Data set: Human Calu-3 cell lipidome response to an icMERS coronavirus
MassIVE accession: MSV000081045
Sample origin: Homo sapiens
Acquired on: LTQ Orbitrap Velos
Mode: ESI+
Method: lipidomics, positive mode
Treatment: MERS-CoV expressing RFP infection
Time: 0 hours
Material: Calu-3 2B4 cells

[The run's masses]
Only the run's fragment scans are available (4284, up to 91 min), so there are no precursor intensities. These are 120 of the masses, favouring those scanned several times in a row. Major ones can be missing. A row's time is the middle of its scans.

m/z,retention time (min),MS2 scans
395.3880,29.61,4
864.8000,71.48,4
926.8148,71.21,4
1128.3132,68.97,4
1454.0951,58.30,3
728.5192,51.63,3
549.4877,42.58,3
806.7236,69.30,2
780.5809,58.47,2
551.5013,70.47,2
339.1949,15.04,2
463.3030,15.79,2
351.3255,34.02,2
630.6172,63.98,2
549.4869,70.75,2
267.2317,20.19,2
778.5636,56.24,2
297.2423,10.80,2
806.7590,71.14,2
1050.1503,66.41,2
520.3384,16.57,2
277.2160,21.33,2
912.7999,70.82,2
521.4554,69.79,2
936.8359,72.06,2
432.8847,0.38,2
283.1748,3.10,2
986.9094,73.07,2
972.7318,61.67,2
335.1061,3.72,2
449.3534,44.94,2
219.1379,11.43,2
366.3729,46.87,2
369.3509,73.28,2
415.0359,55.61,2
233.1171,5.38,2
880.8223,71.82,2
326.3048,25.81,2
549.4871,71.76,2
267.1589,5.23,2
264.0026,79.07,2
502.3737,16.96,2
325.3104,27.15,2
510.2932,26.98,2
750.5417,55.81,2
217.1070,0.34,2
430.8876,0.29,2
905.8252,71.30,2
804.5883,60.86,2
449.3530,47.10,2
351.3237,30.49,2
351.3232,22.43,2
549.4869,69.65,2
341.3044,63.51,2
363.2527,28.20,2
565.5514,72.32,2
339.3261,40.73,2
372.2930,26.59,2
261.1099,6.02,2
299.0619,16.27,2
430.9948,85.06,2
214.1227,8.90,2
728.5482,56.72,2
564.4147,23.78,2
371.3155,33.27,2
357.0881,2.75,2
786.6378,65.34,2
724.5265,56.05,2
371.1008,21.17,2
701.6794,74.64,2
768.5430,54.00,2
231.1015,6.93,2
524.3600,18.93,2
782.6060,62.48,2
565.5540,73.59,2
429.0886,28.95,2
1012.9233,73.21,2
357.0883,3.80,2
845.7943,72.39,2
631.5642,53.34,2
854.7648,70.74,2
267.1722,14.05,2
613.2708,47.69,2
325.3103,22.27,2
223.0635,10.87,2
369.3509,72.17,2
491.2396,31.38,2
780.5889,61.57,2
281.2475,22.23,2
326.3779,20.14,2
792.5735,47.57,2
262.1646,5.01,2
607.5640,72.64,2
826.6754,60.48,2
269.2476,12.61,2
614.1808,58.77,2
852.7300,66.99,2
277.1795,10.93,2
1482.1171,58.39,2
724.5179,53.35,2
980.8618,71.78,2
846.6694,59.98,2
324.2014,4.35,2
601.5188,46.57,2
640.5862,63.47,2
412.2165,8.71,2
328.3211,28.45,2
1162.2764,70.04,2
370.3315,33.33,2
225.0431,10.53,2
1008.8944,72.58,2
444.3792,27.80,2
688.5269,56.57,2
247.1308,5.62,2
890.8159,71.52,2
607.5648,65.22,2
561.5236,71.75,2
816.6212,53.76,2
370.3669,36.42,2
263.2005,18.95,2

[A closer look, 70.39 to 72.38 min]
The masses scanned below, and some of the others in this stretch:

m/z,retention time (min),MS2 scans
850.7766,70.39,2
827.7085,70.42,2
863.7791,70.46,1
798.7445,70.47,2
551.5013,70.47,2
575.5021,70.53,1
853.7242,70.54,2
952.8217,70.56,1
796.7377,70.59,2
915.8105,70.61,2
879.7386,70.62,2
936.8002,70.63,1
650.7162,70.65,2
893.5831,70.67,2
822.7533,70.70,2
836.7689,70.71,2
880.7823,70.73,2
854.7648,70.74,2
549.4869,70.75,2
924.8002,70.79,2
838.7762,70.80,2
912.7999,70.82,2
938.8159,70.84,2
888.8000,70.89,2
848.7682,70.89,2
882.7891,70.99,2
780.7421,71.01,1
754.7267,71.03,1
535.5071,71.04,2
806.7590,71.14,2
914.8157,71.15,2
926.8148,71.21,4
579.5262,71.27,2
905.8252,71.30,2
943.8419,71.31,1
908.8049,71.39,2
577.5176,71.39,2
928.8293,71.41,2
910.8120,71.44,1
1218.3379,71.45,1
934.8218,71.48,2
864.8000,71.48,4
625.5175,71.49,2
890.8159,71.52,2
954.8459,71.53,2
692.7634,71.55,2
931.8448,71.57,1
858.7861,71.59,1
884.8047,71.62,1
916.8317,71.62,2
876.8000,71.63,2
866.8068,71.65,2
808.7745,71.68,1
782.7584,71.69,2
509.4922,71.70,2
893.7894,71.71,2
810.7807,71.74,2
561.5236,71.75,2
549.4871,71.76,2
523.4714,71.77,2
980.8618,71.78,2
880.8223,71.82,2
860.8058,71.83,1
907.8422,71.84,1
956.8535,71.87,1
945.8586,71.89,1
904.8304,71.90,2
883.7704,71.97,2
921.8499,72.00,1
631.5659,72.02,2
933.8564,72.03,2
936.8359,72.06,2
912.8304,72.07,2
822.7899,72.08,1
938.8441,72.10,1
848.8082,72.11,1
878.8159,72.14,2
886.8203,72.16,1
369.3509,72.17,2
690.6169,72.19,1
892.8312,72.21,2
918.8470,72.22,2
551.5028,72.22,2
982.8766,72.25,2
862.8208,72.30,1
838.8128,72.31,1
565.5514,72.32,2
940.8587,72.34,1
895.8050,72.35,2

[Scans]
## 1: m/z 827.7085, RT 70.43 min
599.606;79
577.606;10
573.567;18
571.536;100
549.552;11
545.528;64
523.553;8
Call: The ion is C51H96NaO6+. A better scan would help confirm this.

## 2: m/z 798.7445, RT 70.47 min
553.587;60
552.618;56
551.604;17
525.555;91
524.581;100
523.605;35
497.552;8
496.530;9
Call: Tentative composition C49H98NO6+. What was isolated is the M+2 isotope of that ion.

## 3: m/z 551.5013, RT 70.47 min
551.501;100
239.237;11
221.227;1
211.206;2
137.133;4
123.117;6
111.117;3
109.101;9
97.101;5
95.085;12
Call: Tentative composition C35H67O4+. Likely class: Glycerolipids. A better scan would help confirm this.
Peaks:
  95.085 = C7H11+
  97.101 = C7H13+
  109.101 = C8H13+
  111.117 = C8H15+
  123.117 = C9H15+
  137.133 = C10H17+
  211.206 = C14H27O+
  221.227 = C16H29+
  239.237 = C16H31O+
  551.501 = C35H67O4+ precursor

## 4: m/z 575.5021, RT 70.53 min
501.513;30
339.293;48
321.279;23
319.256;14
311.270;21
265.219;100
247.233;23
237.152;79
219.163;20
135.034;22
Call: Tentative composition C37H67O4+. A better scan would help confirm this.

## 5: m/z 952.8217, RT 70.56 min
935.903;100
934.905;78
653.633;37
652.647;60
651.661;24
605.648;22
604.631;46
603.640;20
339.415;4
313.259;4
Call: Tentative composition C61H108NO6+. What was isolated is the M+2 isotope of that ion.

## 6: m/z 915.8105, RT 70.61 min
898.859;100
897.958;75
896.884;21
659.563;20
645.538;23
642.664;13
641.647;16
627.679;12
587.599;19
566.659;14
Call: Tentative composition C57H107N2O6+. This ion alone may not settle the call.

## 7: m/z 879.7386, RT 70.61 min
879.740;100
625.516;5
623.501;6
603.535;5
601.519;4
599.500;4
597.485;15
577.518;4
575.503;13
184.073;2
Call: Ion C55H100NaO6+, likely [M+Na]+ of C55H100O6; structure open. Likely class: Glycerolipids.
Peaks:
  599.500 = C37H68NaO4+
  623.501 = C39H68NaO4+
  625.516 = C39H70NaO4+
  879.740 = C55H100NaO6+ precursor

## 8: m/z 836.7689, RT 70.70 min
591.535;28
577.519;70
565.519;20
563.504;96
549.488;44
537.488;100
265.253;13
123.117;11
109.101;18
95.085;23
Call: Level 3: TG 49:1 | C52H98O6 | [M+NH4]+.
Peaks:
  95.085 = C7H11+
  109.101 = C8H13+
  123.117 = C9H15+
  265.253 = C18H33O+
  537.488 = C34H65O4+
  549.488 = C35H65O4+
  563.504 = C36H67O4+
  565.519 = C36H69O4+
  577.519 = C37H69O4+
  591.535 = C38H71O4+

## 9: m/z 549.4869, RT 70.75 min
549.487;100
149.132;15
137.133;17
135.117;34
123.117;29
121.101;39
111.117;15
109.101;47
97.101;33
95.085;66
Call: The ion is C35H65O4+. Likely class: Glycerolipids.
Peaks:
  95.085 = C7H11+
  97.101 = C7H13+
  109.101 = C8H13+
  111.117 = C8H15+
  121.101 = C9H13+
  123.117 = C9H15+
  135.117 = C10H15+
  137.133 = C10H17+
  149.132 = C11H17+
  549.487 = C35H65O4+ precursor

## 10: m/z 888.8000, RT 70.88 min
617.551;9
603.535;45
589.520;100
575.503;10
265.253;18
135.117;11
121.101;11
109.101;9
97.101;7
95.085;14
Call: [M+NH4]+ of TG 53:3, C56H102O6 (rule-based lipid annotation).
Peaks:
  95.085 = C7H11+
  97.101 = C7H13+
  109.101 = C8H13+
  121.101 = C9H13+
  135.117 = C10H15+
  265.253 = C18H33O+
  575.503 = C37H67O4+
  589.520 = C38H69O4+
  603.535 = C39H71O4+
  617.551 = C40H73O4+

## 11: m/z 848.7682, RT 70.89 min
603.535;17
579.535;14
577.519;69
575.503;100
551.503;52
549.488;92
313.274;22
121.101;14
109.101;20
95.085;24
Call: Level 3: TG 50:2 | C53H98O6 | [M+NH4]+.
Peaks:
  95.085 = C7H11+
  109.101 = C8H13+
  121.101 = C9H13+
  313.274 = C19H37O3+
  549.488 = C35H65O4+
  551.503 = C35H67O4+
  575.503 = C37H67O4+
  577.519 = C37H69O4+
  579.535 = C37H71O4+
  603.535 = C39H71O4+

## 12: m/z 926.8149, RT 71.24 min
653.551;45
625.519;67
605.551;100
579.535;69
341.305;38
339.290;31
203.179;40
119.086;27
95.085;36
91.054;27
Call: Level 3: TG 56:5 | C59H104O6 | [M+NH4]+.
Peaks:
  91.054 = C7H7+
  95.085 = C7H11+
  119.086 = C9H11+
  203.179 = C15H23+
  339.290 = C21H39O3+
  341.305 = C21H41O3+
  579.535 = C37H71O4+
  605.551 = C39H73O4+
  625.519 = C41H69O4+
  653.551 = C43H73O4+

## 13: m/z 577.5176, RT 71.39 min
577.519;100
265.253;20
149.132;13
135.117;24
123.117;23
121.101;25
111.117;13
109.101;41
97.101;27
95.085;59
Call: The ion is C37H69O4+. Likely class: Glycerolipids.
Peaks:
  95.085 = C7H11+
  97.101 = C7H13+
  109.101 = C8H13+
  111.117 = C8H15+
  121.101 = C9H13+
  123.117 = C9H15+
  135.117 = C10H15+
  149.132 = C11H17+
  265.253 = C18H33O+
  577.519 = C37H69O4+ precursor

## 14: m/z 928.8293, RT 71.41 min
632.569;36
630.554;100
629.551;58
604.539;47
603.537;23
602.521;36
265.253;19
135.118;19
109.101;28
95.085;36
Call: triacylglycerol; TG 56:4; C59H106O6; [M+NH4]+.
Peaks:
  95.085 = C7H11+
  109.101 = C8H13+
  135.118 = C10H15+
  265.253 = C18H33O+
  603.537 = C39H71O4+
  629.551 = C41H73O4+

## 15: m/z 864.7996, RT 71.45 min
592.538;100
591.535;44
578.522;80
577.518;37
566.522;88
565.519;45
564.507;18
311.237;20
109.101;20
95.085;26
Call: Level 3: TG 51:1 | C54H102O6 | [M+NH4]+.
Peaks:
  95.085 = C7H11+
  109.101 = C8H13+
  311.237 = C22H31O+
  565.519 = C36H69O4+
  577.518 = C37H69O4+
  591.535 = C38H71O4+

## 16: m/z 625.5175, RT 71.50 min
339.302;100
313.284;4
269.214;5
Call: The ion is C39H70NaO4+. This ion alone may not settle the call.

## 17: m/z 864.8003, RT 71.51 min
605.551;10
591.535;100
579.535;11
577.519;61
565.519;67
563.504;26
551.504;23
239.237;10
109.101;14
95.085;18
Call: Level 3: TG 51:1 | C54H102O6 | [M+NH4]+. Only the total of carbons and double bonds is known.
Peaks:
  95.085 = C7H11+
  109.101 = C8H13+
  239.237 = C16H31O+
  551.504 = C35H67O4+
  563.504 = C36H67O4+
  565.519 = C36H69O4+
  577.519 = C37H69O4+
  579.535 = C37H71O4+
  591.535 = C38H71O4+
  605.551 = C39H73O4+

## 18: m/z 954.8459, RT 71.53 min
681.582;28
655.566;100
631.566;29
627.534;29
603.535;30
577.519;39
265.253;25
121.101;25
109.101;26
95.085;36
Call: Lipid: TG 58:5 (C61H108O6, [M+NH4]+).
Peaks:
  95.085 = C7H11+
  109.101 = C8H13+
  121.101 = C9H13+
  265.253 = C18H33O+
  577.519 = C37H69O4+
  603.535 = C39H71O4+
  627.534 = C41H71O4+
  631.566 = C41H75O4+
  655.566 = C43H75O4+
  681.582 = C45H77O4+

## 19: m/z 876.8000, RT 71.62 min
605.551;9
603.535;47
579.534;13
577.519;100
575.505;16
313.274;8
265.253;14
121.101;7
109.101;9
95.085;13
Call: [M+NH4]+ of TG 52:2, C55H102O6 (rule-based lipid annotation).
Peaks:
  95.085 = C7H11+
  109.101 = C8H13+
  121.101 = C9H13+
  265.253 = C18H33O+
  313.274 = C19H37O3+
  575.505 = C37H67O4+
  577.519 = C37H69O4+
  579.534 = C37H71O4+
  603.535 = C39H71O4+
  605.551 = C39H73O4+

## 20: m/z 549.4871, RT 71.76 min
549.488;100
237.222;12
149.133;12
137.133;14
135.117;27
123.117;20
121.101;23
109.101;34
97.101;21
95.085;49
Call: The ion is C35H65O4+. Likely class: Glycerolipids.
Peaks:
  95.085 = C7H11+
  97.101 = C7H13+
  109.101 = C8H13+
  121.101 = C9H13+
  123.117 = C9H15+
  135.117 = C10H15+
  137.133 = C10H17+
  149.133 = C11H17+
  237.222 = C16H29O+
  549.488 = C35H65O4+ precursor

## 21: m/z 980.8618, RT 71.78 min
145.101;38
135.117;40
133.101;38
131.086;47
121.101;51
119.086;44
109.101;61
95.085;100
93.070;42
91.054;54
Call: Ion C63H114NO6+, likely [M+NH4]+ of C63H110O6; structure open. Likely class: Glycerolipids.
Peaks:
  91.054 = C7H7+
  93.070 = C7H9+
  95.085 = C7H11+
  109.101 = C8H13+
  119.086 = C9H11+
  121.101 = C9H13+
  131.086 = C10H11+
  133.101 = C10H13+
  135.117 = C10H15+
  145.101 = C11H13+

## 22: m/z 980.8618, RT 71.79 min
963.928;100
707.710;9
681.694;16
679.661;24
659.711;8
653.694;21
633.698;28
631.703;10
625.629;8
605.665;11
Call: Tentative composition C63H114NO6+. A better scan would help confirm this. Some main peaks are unassigned, so the spectrum may be mixed.

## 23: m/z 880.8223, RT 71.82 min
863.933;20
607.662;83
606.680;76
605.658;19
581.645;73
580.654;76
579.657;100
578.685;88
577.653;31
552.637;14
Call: Tentative composition C55H108NO6+. What was isolated is the M+2 isotope of that ion.

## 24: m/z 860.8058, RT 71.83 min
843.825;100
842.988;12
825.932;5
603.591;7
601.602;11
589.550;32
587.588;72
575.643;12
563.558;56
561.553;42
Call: Tentative composition C55H106NO5+. A better scan would help confirm this.

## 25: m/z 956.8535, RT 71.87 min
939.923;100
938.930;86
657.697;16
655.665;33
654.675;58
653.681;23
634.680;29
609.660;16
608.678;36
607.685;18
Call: Tentative composition C61H112NO6+. What was isolated is the M+2 isotope of that ion.

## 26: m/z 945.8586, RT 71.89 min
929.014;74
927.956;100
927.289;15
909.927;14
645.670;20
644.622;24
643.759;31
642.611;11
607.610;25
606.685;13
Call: Tentative composition C59H113N2O6+. This ion alone may not settle the call. Some main peaks are unassigned, so the spectrum may be mixed.

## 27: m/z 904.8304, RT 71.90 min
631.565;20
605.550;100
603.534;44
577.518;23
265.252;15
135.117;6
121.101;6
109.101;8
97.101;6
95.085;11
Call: [M+NH4]+ of TG 54:2, C57H106O6 (rule-based lipid annotation).
Peaks:
  95.085 = C7H11+
  97.101 = C7H13+
  109.101 = C8H13+
  121.101 = C9H13+
  135.117 = C10H15+
  265.252 = C18H33O+
  577.518 = C37H69O4+
  603.534 = C39H71O4+
  605.550 = C39H73O4+
  631.565 = C41H75O4+

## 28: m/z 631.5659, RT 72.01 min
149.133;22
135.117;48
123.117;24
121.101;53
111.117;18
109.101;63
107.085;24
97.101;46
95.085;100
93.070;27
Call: The ion is C41H75O4+. Likely class: Glycerolipids.
Peaks:
  93.070 = C7H9+
  95.085 = C7H11+
  97.101 = C7H13+
  107.085 = C8H11+
  109.101 = C8H13+
  111.117 = C8H15+
  121.101 = C9H13+
  123.117 = C9H15+
  135.117 = C10H15+
  149.133 = C11H17+

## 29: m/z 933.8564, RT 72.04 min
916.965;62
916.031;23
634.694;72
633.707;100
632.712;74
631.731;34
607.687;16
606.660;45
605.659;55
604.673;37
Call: Tentative composition C58H113N2O6+. A better scan would help confirm this.

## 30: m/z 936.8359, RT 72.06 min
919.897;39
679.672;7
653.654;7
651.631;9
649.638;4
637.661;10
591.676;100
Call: Tentative composition C61H110NO5+. A better scan would help confirm this.

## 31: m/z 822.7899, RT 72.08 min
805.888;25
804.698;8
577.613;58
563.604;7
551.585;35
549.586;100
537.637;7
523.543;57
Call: Tentative composition C52H104NO5+. A better scan would help confirm this.
Peaks:
  523.543 = C35H71O2+

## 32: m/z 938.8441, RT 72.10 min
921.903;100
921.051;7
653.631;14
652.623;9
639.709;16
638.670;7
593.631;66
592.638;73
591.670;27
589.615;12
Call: Tentative composition C61H110NO5+. What was isolated is the M+2 isotope of that ion.

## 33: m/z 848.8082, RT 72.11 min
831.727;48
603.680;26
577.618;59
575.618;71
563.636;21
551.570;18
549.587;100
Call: Tentative composition C54H106NO5+. A better scan would help confirm this.

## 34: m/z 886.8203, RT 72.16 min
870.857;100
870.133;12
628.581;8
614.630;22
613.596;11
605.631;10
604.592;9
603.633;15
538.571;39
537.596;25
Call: Tentative composition C57H108NO5+. A better scan would help confirm this. Some main peaks are unassigned, so the spectrum may be mixed.

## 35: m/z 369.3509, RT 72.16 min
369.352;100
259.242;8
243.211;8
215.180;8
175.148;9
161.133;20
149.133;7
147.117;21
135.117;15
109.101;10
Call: The ion is C27H45+. Likely class: Steroids and steroid derivatives.
Peaks:
  109.101 = C8H13+
  135.117 = C10H15+
  147.117 = C11H15+
  149.133 = C11H17+
  161.133 = C12H17+
  175.148 = C13H19+ loss of C14H26
  215.180 = C16H23+ loss of C11H22
  243.211 = C18H27+ loss of C9H18
  259.242 = C19H31+ loss of C8H14
  369.352 = C27H45+ precursor

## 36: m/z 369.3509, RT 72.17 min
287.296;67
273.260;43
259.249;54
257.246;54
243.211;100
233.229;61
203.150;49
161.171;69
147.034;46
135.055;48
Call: Tentative composition C27H45+. Some main peaks are unassigned, so the spectrum may be mixed.

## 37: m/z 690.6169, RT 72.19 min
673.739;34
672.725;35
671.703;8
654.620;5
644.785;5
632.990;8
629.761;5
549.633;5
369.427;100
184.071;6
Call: Tentative composition C47H80NO2+. A better scan would help confirm this. Some main peaks are unassigned, so the spectrum may be mixed.

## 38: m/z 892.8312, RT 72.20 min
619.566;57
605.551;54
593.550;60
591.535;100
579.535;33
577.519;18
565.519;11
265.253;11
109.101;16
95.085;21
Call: Lipid: TG 53:1 (C56H106O6, [M+NH4]+).
Peaks:
  95.085 = C7H11+
  109.101 = C8H13+
  265.253 = C18H33O+
  565.519 = C36H69O4+
  577.519 = C37H69O4+
  579.535 = C37H71O4+
  591.535 = C38H71O4+
  593.550 = C38H73O4+
  605.551 = C39H73O4+
  619.566 = C40H75O4+

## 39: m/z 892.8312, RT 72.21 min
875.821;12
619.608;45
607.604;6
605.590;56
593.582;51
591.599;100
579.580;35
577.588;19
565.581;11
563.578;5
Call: The ion is C56H110NO6+. A better scan would help confirm this.

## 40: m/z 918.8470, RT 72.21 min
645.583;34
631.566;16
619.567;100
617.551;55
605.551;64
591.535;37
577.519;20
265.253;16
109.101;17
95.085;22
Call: [M+NH4]+ of TG 55:2, C58H108O6 (rule-based lipid annotation).
Peaks:
  95.085 = C7H11+
  109.101 = C8H13+
  265.253 = C18H33O+
  577.519 = C37H69O4+
  591.535 = C38H71O4+
  605.551 = C39H73O4+
  617.551 = C40H73O4+
  619.567 = C40H75O4+
  631.566 = C41H75O4+
  645.583 = C42H77O4+

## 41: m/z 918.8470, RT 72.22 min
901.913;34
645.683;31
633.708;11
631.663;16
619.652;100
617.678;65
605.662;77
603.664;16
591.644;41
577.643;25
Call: Tentative composition C58H112NO6+.

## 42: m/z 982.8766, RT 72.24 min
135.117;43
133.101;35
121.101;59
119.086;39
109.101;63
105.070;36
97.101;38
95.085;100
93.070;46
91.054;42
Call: Ion C63H116NO6+, likely [M+NH4]+ of C63H112O6; structure open. Likely class: Glycerolipids.
Peaks:
  91.054 = C7H7+
  93.070 = C7H9+
  95.085 = C7H11+
  97.101 = C7H13+
  105.070 = C8H9+
  109.101 = C8H13+
  119.086 = C9H11+
  121.101 = C9H13+
  133.101 = C10H13+
  135.117 = C10H15+

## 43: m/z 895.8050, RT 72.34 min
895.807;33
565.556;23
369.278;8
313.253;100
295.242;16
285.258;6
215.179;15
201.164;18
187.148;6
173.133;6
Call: Ion C59H107O5+, likely [M+H]+ of C59H106O5; structure open. Likely class: Glycerolipids.
Peaks:
  173.133 = C13H17+
  187.148 = C14H19+
  201.164 = C15H21+
  215.179 = C16H23+
  285.258 = C21H33+
  295.242 = C22H31+
  313.253 = C22H33O+
  369.278 = C25H37O2+
  565.556 = C37H73O3+
  895.807 = C59H107O5+ precursor

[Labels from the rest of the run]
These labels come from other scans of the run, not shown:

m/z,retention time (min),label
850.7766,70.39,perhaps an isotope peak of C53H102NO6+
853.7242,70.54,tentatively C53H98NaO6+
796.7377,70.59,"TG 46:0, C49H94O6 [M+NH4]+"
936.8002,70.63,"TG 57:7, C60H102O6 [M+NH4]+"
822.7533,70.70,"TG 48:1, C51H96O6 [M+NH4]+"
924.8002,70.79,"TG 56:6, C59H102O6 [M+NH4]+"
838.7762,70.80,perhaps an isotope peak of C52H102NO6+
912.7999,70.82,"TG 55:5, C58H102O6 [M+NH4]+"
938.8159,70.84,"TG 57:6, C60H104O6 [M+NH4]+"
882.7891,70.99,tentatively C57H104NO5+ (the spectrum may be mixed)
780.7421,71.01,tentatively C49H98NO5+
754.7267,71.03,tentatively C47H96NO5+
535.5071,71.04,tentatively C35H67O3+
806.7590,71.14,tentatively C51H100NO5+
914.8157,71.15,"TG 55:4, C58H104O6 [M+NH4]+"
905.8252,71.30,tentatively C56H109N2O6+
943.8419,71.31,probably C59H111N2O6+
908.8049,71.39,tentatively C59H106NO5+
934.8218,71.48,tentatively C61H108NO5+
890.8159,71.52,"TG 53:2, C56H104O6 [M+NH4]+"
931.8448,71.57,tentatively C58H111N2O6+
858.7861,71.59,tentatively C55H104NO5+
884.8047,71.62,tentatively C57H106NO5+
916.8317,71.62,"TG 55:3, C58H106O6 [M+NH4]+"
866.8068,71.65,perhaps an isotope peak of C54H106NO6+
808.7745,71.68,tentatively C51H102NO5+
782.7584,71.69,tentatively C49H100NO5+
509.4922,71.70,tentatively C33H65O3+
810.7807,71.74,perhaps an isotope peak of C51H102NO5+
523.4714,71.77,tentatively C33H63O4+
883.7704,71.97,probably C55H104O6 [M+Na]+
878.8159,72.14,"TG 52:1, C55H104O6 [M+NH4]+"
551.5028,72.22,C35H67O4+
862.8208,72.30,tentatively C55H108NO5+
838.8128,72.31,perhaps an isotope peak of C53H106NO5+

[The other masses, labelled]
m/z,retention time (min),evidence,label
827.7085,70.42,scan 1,probably C51H96NaO6+
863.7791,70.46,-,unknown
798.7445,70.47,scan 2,perhaps an isotope peak of C49H98NO6+
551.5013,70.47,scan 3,tentatively C35H67O4+
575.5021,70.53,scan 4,tentatively C37H67O4+
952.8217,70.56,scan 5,perhaps an isotope peak of C61H108NO6+
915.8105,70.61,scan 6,tentatively C57H107N2O6+
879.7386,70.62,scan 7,probably C55H100O6 [M+Na]+
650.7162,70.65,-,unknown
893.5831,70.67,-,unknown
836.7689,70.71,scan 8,"TG 49:1, C52H98O6 [M+NH4]+"
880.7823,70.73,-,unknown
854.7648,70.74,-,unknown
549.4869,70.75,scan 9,C35H65O4+
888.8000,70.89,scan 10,"TG 53:3, C56H102O6 [M+NH4]+"
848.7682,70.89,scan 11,"TG 50:2, C53H98O6 [M+NH4]+"
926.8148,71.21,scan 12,"TG 56:5, C59H104O6 [M+NH4]+"
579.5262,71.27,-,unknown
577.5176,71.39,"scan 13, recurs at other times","C37H69O4+ (perhaps background, or a peak's tail)"
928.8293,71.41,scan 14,"TG 56:4, C59H106O6 [M+NH4]+"
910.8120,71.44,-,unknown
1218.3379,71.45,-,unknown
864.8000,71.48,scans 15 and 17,"TG 51:1, C54H102O6 [M+NH4]+"
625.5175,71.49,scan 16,probably C39H70NaO4+
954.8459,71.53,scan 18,"TG 58:5, C61H108O6 [M+NH4]+"
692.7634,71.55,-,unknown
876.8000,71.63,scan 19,"TG 52:2, C55H102O6 [M+NH4]+"
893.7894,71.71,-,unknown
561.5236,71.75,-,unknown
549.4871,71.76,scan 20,C35H65O4+
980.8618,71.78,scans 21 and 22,probably C63H110O6 [M+NH4]+
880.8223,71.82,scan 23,perhaps an isotope peak of C55H108NO6+
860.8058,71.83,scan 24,tentatively C55H106NO5+
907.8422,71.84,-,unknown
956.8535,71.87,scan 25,perhaps an isotope peak of C61H112NO6+
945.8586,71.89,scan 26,tentatively C59H113N2O6+ (the spectrum may be mixed)
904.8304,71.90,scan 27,"TG 54:2, C57H106O6 [M+NH4]+"
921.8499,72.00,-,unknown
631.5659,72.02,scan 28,C41H75O4+
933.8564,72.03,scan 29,tentatively C58H113N2O6+
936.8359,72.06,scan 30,tentatively C61H110NO5+
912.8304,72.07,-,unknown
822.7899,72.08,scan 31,tentatively C52H104NO5+
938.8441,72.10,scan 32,perhaps an isotope peak of C61H110NO5+
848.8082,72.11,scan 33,tentatively C54H106NO5+
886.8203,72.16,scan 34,tentatively C57H108NO5+ (the spectrum may be mixed)
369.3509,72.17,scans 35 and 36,C27H45+
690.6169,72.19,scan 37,tentatively C47H80NO2+ (the spectrum may be mixed)
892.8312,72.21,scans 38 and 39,"TG 53:1, C56H106O6 [M+NH4]+"
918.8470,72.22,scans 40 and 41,"TG 55:2, C58H108O6 [M+NH4]+"
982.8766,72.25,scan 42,probably C63H112O6 [M+NH4]+
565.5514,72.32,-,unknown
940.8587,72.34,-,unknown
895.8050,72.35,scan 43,probably C59H106O5 [M+H]+